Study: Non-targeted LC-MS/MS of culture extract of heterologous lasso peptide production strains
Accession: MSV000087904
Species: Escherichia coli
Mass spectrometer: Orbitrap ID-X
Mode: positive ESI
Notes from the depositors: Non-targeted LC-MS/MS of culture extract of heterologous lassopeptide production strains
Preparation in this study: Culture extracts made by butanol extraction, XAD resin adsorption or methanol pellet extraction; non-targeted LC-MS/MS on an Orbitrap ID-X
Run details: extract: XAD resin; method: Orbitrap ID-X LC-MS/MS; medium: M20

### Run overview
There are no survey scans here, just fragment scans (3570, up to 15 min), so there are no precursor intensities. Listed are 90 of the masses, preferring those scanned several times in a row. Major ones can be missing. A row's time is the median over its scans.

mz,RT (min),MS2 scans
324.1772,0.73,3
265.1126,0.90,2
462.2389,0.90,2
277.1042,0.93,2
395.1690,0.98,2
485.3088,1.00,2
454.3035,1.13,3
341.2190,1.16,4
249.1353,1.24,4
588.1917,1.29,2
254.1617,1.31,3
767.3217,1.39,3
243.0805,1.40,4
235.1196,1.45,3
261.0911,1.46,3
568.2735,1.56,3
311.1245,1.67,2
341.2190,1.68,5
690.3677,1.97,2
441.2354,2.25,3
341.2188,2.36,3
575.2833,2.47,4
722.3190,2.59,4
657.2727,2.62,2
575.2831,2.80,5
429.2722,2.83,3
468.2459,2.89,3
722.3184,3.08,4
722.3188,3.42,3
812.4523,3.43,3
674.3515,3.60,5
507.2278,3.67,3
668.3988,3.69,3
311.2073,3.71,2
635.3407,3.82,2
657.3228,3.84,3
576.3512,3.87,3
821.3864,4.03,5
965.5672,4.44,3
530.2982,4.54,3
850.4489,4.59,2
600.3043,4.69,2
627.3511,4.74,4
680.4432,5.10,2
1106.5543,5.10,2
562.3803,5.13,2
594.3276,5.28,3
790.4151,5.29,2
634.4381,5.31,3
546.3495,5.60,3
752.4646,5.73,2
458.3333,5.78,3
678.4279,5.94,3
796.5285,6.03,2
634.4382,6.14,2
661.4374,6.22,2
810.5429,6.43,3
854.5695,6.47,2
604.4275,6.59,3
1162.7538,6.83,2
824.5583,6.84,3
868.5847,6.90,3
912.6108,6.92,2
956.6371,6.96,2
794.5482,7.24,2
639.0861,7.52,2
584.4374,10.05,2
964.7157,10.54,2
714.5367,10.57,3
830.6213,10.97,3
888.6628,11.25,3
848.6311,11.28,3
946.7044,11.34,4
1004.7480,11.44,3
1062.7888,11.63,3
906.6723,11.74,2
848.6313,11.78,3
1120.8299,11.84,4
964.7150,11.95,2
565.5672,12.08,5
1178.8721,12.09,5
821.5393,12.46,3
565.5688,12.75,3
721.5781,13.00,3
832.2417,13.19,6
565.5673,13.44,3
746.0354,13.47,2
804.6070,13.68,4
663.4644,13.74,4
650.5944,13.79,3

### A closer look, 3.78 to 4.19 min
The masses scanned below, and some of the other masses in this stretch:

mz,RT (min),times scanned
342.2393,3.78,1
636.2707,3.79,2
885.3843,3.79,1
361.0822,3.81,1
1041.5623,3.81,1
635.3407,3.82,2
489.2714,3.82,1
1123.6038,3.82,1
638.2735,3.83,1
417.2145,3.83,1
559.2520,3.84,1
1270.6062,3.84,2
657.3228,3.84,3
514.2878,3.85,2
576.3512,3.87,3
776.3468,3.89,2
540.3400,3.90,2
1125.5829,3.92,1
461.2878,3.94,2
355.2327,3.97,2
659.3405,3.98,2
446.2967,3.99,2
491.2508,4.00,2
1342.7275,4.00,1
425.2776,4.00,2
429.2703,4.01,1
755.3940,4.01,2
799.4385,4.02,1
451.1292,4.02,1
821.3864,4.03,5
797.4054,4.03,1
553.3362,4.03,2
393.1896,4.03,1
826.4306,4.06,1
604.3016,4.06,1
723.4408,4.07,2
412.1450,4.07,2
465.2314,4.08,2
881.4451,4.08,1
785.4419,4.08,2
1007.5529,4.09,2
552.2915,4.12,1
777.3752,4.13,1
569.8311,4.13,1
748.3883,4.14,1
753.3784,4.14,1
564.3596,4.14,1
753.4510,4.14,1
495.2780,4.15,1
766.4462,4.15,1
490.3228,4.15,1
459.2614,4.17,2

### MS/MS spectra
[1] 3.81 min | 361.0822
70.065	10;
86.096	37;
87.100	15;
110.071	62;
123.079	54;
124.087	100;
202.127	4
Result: Low-mass fragments fit 124.087 C6H10N3+, 110.071 C5H8N3+, 86.096 C5H12N+, 70.065 C4H8N+. Formula candidates: C12H17N4O7S+, score 0.40.

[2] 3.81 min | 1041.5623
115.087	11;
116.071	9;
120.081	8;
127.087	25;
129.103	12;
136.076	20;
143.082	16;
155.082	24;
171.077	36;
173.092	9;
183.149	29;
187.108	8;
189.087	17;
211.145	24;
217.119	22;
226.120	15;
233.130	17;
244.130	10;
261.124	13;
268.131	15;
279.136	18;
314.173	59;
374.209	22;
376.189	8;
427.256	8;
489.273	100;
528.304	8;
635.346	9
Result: Low-mass fragments fit 173.092 C7H13N2O3+, 171.077 C7H11N2O3+, 155.082 C7H11N2O2+, 143.082 C6H11N2O2+, 136.076 C8H10NO+, 129.103 C6H13N2O+, 127.087 C6H11N2O+, 120.081 C8H10N+, 116.071 C5H10NO2+, 115.087 C5H11N2O+.

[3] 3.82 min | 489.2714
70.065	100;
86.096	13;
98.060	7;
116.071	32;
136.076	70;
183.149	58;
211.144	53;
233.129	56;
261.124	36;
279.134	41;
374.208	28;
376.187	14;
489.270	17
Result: Tentatively CC(C)CC(N)C(=O)N1CCCC1C(=O)NC(Cc1ccc(O)cc1)C(=O)N1CCCC1C(=O)O or a related isomer (C25H36N4O6, [M+H]+). (p = 0.51).
Chance of each structure for C25H36N4O6 [M+H]+: CC(C)CC(N)C(=O)N1CCCC1C(=O)NC(Cc1ccc(O)cc1)C(=O)N1CCCC1C(=O)O: 11%; other: 89%
Fragment ions: 70.065 = C4H8N+; 86.096 = C5H12N+; 98.060 = C5H8NO+; 116.071 = C5H10NO2+; 136.076 = C8H10NO+; 183.149 = C10H19N2O+; 211.144 = C11H19N2O2+; 233.129 = C13H17N2O2+; 261.124 = C14H17N2O3+; 279.134 = C14H19N2O4+; 374.208 = C20H28N3O4+; 376.187 = C19H26N3O5+; 489.270 = C25H37N4O6+ (precursor)

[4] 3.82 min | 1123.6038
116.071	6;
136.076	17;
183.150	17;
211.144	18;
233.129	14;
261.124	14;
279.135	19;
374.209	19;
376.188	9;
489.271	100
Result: Low-mass fragments fit 136.076 C8H10NO+, 116.071 C5H10NO2+.

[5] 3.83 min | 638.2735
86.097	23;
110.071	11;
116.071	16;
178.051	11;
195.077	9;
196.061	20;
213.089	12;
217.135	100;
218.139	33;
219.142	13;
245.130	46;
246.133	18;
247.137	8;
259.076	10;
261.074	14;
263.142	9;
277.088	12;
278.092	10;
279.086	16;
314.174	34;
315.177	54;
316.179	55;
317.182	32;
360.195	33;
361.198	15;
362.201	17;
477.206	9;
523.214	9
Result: Low-mass fragments fit 116.071 C5H10NO2+, 110.071 C5H8N3+, 86.097 C5H12N+.

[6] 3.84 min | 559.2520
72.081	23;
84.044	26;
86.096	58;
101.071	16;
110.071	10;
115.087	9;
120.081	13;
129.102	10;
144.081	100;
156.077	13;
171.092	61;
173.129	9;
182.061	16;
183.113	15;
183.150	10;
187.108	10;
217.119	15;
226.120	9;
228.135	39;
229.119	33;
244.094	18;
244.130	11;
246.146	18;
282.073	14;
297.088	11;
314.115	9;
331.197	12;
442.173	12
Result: C26H35N6O8+; most likely C26H34N6O8 as [M+H]+. No structure assigned. (p = 0.84).
Chance of each structure for C26H34N6O8 [M+H]+: CC(C)C(NC(=O)C(CCC(N)=O)NC(=O)C(CC(=O)O)NC(=O)C1Cc2c([nH]c3ccccc23)CN1)C(=O)O (in silico): 10%; other: 90%
Fragment ions: 72.081 = C4H10N+; 84.044 = C4H6NO+; 86.096 = C5H12N+; 101.071 = C4H9N2O+; 110.071 = C5H8N3+; 115.087 = C5H11N2O+; 120.081 = C8H10N+; 129.102 = C6H13N2O+; 144.081 = C10H10N+; 156.077 = C6H10N3O2+; 171.092 = C11H11N2+; 173.129 = C8H17N2O2+; 182.061 = C12H8NO+; 183.113 = C9H15N2O2+; 183.150 = C10H19N2O+; 187.108 = C8H15N2O3+; 228.135 = C10H18N3O3+; 244.094 = C9H14N3O5+; 246.146 = C10H20N3O4+; 331.197 = C14H27N4O5+; 442.173 = C21H24N5O6+

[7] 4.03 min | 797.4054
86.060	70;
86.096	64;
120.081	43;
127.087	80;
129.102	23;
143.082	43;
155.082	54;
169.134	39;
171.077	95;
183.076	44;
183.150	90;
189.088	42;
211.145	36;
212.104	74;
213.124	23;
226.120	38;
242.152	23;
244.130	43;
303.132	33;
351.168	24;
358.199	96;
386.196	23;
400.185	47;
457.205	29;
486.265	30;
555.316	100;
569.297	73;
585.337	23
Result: Low-mass fragments fit 171.077 C7H11N2O3+, 169.134 C9H17N2O+, 155.082 C7H11N2O2+, 143.082 C6H11N2O2+, 129.102 C6H13N2O+, 127.087 C6H11N2O+, 120.081 C8H10N+, 86.096 C5H12N+, 86.060 C4H8NO+.

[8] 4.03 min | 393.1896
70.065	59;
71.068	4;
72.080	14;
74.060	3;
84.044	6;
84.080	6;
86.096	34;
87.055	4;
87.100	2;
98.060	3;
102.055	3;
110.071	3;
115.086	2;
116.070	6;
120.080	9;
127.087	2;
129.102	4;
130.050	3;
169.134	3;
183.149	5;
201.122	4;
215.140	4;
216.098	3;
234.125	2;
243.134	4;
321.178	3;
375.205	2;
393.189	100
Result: Low-mass fragments fit 130.050 C5H8NO3+, 129.102 C6H13N2O+, 120.080 C8H10N+, 116.070 C5H10NO2+, 98.060 C5H8NO+, 87.055 C3H7N2O+, 86.096 C5H12N+, 84.080 C5H10N+, 84.044 C4H6NO+, 74.060 C3H8NO+, 72.080 C4H10N+, 70.065 C4H8N+.

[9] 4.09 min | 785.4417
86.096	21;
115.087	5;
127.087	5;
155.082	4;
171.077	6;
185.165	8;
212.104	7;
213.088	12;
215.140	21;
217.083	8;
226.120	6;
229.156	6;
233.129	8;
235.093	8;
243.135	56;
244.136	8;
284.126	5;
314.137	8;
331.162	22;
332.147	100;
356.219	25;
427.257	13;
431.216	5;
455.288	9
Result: C35H61N8O12+; most likely C35H60N8O12 as [M+H]+. No structure assigned. A better scan would help confirm this. (p = 0.87).
Fragment ions: 86.096 = C5H12N+; 115.087 = C5H11N2O+; 127.087 = C6H11N2O+; 155.082 = C7H11N2O2+; 171.077 = C7H11N2O3+; 185.165 = C10H21N2O+; 212.104 = C9H14N3O3+; 215.140 = C10H19N2O3+; 233.129 = C13H17N2O2+; 284.126 = C13H14N7O+; 314.137 = C14H16N7O2+; 332.147 = C14H18N7O3+; 427.257 = C21H31N8O2+; 431.216 = C19H27N8O4+

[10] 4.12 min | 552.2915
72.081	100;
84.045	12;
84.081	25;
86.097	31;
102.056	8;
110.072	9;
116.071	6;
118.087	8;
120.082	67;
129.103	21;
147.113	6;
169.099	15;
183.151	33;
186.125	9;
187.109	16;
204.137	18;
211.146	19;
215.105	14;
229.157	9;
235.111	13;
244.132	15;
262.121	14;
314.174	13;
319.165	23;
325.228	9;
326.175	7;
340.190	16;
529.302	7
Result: Low-mass fragments fit 147.113 C6H15N2O2+, 116.071 C5H10NO2+, 86.097 C5H12N+, 84.081 C5H10N+, 84.045 C4H6NO+, 72.081 C4H10N+.

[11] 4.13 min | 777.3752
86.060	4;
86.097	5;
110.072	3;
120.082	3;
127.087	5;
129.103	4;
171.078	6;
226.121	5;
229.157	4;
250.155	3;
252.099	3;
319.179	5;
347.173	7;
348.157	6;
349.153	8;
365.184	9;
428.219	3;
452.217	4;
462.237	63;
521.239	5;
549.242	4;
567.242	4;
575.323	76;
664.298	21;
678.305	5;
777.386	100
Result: Best ion formula, uncertain: C33H54N8NaO12+. (p = 0.74).
Fragment ions: 86.060 = C4H8NO+; 86.097 = C5H12N+; 110.072 = C5H8N3+; 120.082 = C8H10N+; 127.087 = C6H11N2O+; 129.103 = C6H13N2O+; 171.078 = C10H12NaO+; 226.121 = C13H17NNaO+; 250.155 = C13H20N3O2+; 319.179 = C19H24N2NaO+; 462.237 = C25H33N3NaO4+; 678.305 = C28H45N7NaO11+ (C5H9NO lost)

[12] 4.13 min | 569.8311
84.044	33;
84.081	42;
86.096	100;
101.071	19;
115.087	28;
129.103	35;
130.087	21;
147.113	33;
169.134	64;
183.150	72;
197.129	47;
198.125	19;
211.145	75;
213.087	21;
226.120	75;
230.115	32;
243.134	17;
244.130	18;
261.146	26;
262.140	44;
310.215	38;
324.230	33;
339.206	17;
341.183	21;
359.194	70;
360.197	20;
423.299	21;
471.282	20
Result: Low-mass fragments fit 169.134 C9H17N2O+, 147.113 C6H15N2O2+, 130.087 C6H12NO2+, 129.103 C6H13N2O+, 115.087 C5H11N2O+, 101.071 C4H9N2O+, 86.096 C5H12N+, 84.081 C5H10N+, 84.044 C4H6NO+.

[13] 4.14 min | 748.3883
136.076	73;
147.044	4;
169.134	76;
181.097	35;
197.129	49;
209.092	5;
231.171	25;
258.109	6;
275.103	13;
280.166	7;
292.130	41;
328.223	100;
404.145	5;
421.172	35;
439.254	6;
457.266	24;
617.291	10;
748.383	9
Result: Tentatively CC(C)CC(NC(=O)C(NC(=O)C1CCCN1C(=O)C(CCC(=O)O)NC(=O)C(CCC(N)=O)NC(=O)C(N)Cc1ccc(O)cc1)C(C)C)C(=O)O or a related isomer (C35H53N7O11, [M+H]+). (p = 0.52). Class: Carboxylic acids and derivatives.
Chance of each structure for C35H53N7O11 [M+H]+: CC(C)CC(NC(=O)C(NC(=O)C1CCCN1C(=O)C(CCC(=O)O)NC(=O)C(CCC(N)=O)NC(=O)C(N)Cc1ccc(O)cc1)C(C)C)C(=O)O: 37%; other: 63%
Fragment ions: 136.076 = C8H10NO+; 147.044 = C9H7O2+; 169.134 = C9H17N2O+; 181.097 = C9H13N2O2+; 197.129 = C10H17N2O2+; 209.092 = C10H13N2O3+; 231.171 = C11H23N2O3+; 280.166 = C14H22N3O3+; 328.223 = C16H30N3O4+; 617.291 = C29H41N6O9+; 748.383 = C35H54N7O11+ (precursor)

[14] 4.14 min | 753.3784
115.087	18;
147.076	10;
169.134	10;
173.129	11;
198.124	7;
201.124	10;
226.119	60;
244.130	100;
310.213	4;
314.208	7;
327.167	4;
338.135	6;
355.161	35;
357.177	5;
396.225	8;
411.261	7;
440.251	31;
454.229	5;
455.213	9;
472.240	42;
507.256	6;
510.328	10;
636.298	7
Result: C33H53N8O12+; most likely C33H52N8O12 as [M+H]+. No structure assigned. (p = 0.82).
Fragment ions: 115.087 = C5H11N2O+; 147.076 = C5H11N2O3+; 169.134 = C9H17N2O+; 173.129 = C8H17N2O2+; 198.124 = C9H16N3O2+; 201.124 = C9H17N2O3+; 226.119 = C10H16N3O3+; 244.130 = C10H18N3O4+; 310.213 = C16H28N3O3+; 396.225 = C18H30N5O5+; 636.298 = C28H42N7O10+

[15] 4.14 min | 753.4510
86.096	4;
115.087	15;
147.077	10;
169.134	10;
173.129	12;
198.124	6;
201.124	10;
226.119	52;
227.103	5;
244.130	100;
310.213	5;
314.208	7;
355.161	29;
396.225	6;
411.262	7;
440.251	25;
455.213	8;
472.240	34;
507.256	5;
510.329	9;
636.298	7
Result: C35H61N8O10+; most likely C35H60N8O10 as [M+H]+. No structure assigned. (p = 0.89). Class: Polypeptides. A better scan would help confirm this.
Fragment ions: 86.096 = C5H12N+; 115.087 = C5H11N2O+; 147.077 = C5H11N2O3+; 169.134 = C9H17N2O+; 173.129 = C8H17N2O2+; 198.124 = C9H16N3O2+; 201.124 = C9H17N2O3+; 226.119 = C10H16N3O3+; 244.130 = C10H18N3O4+; 310.213 = C16H28N3O3+; 314.208 = C15H28N3O4+; 396.225 = C18H30N5O5+; 455.213 = C20H31N4O8+; 472.240 = C20H34N5O8+; 507.256 = C23H35N6O7+

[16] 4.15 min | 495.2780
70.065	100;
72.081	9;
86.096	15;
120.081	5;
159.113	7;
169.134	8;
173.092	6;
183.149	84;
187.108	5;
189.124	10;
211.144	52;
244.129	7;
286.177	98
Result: Low-mass fragments fit 173.092 C7H13N2O3+, 169.134 C9H17N2O+, 159.113 C7H15N2O2+, 86.096 C5H12N+, 72.081 C4H10N+, 70.065 C4H8N+. Formula candidates: C19H39N6O9+, score 0.30.

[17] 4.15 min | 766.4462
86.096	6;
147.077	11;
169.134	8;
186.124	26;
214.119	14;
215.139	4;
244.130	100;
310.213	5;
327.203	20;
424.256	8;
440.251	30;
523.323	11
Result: C35H60N9O10+; most likely C35H59N9O10 as [M+H]+. No structure assigned. (p = 0.82).
Fragment ions: 86.096 = C5H12N+; 147.077 = C5H11N2O3+; 169.134 = C9H17N2O+; 186.124 = C8H16N3O2+; 214.119 = C9H16N3O3+; 215.139 = C10H19N2O3+; 244.130 = C10H18N3O4+; 310.213 = C16H28N3O3+

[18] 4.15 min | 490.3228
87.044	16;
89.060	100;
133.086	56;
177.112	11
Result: [M+NH4]+ of C21H44O11, probably COCCOCCOCCOCCOCCOCCOCCOCCOCCOCCO. (p = 0.73). Class: Organooxygen compounds.
Chance of each structure for C21H44O11 [M+NH4]+: COCCOCCOCCOCCOCCOCCOCCOCCOCCOCCO: 73%; other: 27%
Fragment ions: 87.044 = C4H7O2+; 89.060 = C4H9O2+; 177.112 = C8H17O4+

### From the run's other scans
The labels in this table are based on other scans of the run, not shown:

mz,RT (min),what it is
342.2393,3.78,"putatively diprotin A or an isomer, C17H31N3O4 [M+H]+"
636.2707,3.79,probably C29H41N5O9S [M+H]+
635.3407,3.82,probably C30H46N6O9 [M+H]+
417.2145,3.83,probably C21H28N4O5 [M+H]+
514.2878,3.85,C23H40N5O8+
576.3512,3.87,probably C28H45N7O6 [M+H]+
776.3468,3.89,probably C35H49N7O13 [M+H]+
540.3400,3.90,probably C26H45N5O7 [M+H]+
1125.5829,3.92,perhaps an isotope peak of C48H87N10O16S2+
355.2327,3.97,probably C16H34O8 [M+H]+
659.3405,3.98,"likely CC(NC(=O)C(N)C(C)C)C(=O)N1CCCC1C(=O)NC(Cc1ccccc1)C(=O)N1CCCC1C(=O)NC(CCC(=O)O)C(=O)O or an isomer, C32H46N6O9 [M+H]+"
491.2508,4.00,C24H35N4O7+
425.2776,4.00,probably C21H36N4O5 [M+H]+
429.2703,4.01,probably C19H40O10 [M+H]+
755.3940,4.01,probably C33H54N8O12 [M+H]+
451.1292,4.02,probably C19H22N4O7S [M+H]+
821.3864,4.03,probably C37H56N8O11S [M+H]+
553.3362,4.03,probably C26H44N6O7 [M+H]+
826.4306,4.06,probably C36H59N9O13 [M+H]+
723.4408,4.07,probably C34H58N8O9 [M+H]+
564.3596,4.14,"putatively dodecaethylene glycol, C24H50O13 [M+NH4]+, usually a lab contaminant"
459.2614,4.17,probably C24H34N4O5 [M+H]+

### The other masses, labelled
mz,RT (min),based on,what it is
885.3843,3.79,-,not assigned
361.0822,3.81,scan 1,not assigned
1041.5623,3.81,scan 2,not assigned
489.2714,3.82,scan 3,"tentatively CC(C)CC(N)C(=O)N1CCCC1C(=O)NC(Cc1ccc(O)cc1)C(=O)N1CCCC1C(=O)O or an isomer, C25H36N4O6 [M+H]+"
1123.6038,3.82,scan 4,not assigned
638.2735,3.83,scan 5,not assigned
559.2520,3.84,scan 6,probably C26H34N6O8 [M+H]+
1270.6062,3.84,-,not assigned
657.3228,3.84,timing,probably [M+Na]+ of the molecule that gives 635.3407 (C30H46N6O9)
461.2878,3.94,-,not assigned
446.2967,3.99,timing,probably [M+NH4]+ of the molecule that gives 429.2703 (C19H40O10)
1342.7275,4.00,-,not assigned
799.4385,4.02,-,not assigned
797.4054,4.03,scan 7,not assigned
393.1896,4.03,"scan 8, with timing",probably [M+K]+ of the molecule that gives 355.2327 (C16H34O8)
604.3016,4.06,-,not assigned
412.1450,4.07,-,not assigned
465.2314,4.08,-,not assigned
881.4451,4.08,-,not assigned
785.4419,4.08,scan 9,probably C35H60N8O12 [M+H]+
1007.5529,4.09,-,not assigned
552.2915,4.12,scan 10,not assigned
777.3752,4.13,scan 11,tentatively C33H54N8NaO12+
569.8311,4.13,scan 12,not assigned
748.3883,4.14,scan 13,"tentatively CC(C)CC(NC(=O)C(NC(=O)C1CCCN1C(=O)C(CCC(=O)O)NC(=O)C(CCC(N)=O)NC(=O)C(N)Cc1ccc(O)cc1)C(C)C)C(=O)O or an isomer, C35H53N7O11 [M+H]+"
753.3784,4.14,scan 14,probably C33H52N8O12 [M+H]+
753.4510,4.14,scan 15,probably C35H60N8O10 [M+H]+
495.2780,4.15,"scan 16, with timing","probably [M+Na]+ of the molecule that gives 490.3228 (likely COCCOCCOCCOCCOCCOCCOCCOCCOCCOCCO), usually a lab contaminant"
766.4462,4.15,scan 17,probably C35H59N9O10 [M+H]+
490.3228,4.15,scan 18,"likely COCCOCCOCCOCCOCCOCCOCCOCCOCCOCCO, C21H44O11 [M+NH4]+, usually a lab contaminant"

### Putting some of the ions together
- At 3.82 min, 2 masses probably come from one molecule, C30H46N6O9: 635.3407 [M+H]+ and 657.3228 [M+Na]+.
- At 3.97 min, 2 masses probably come from one molecule, C16H34O8: 355.2327 [M+H]+ and 393.1896 [M+K]+.
- At 4.01 min, 2 masses probably come from one molecule, C19H40O10: 429.2703 [M+H]+ and 446.2967 [M+NH4]+.
- At 4.15 min, 2 masses probably come from one molecule, likely COCCOCCOCCOCCOCCOCCOCCOCCOCCOCCO (C21H44O11), usually a lab contaminant: 490.3228 [M+NH4]+ and 495.2780 [M+Na]+.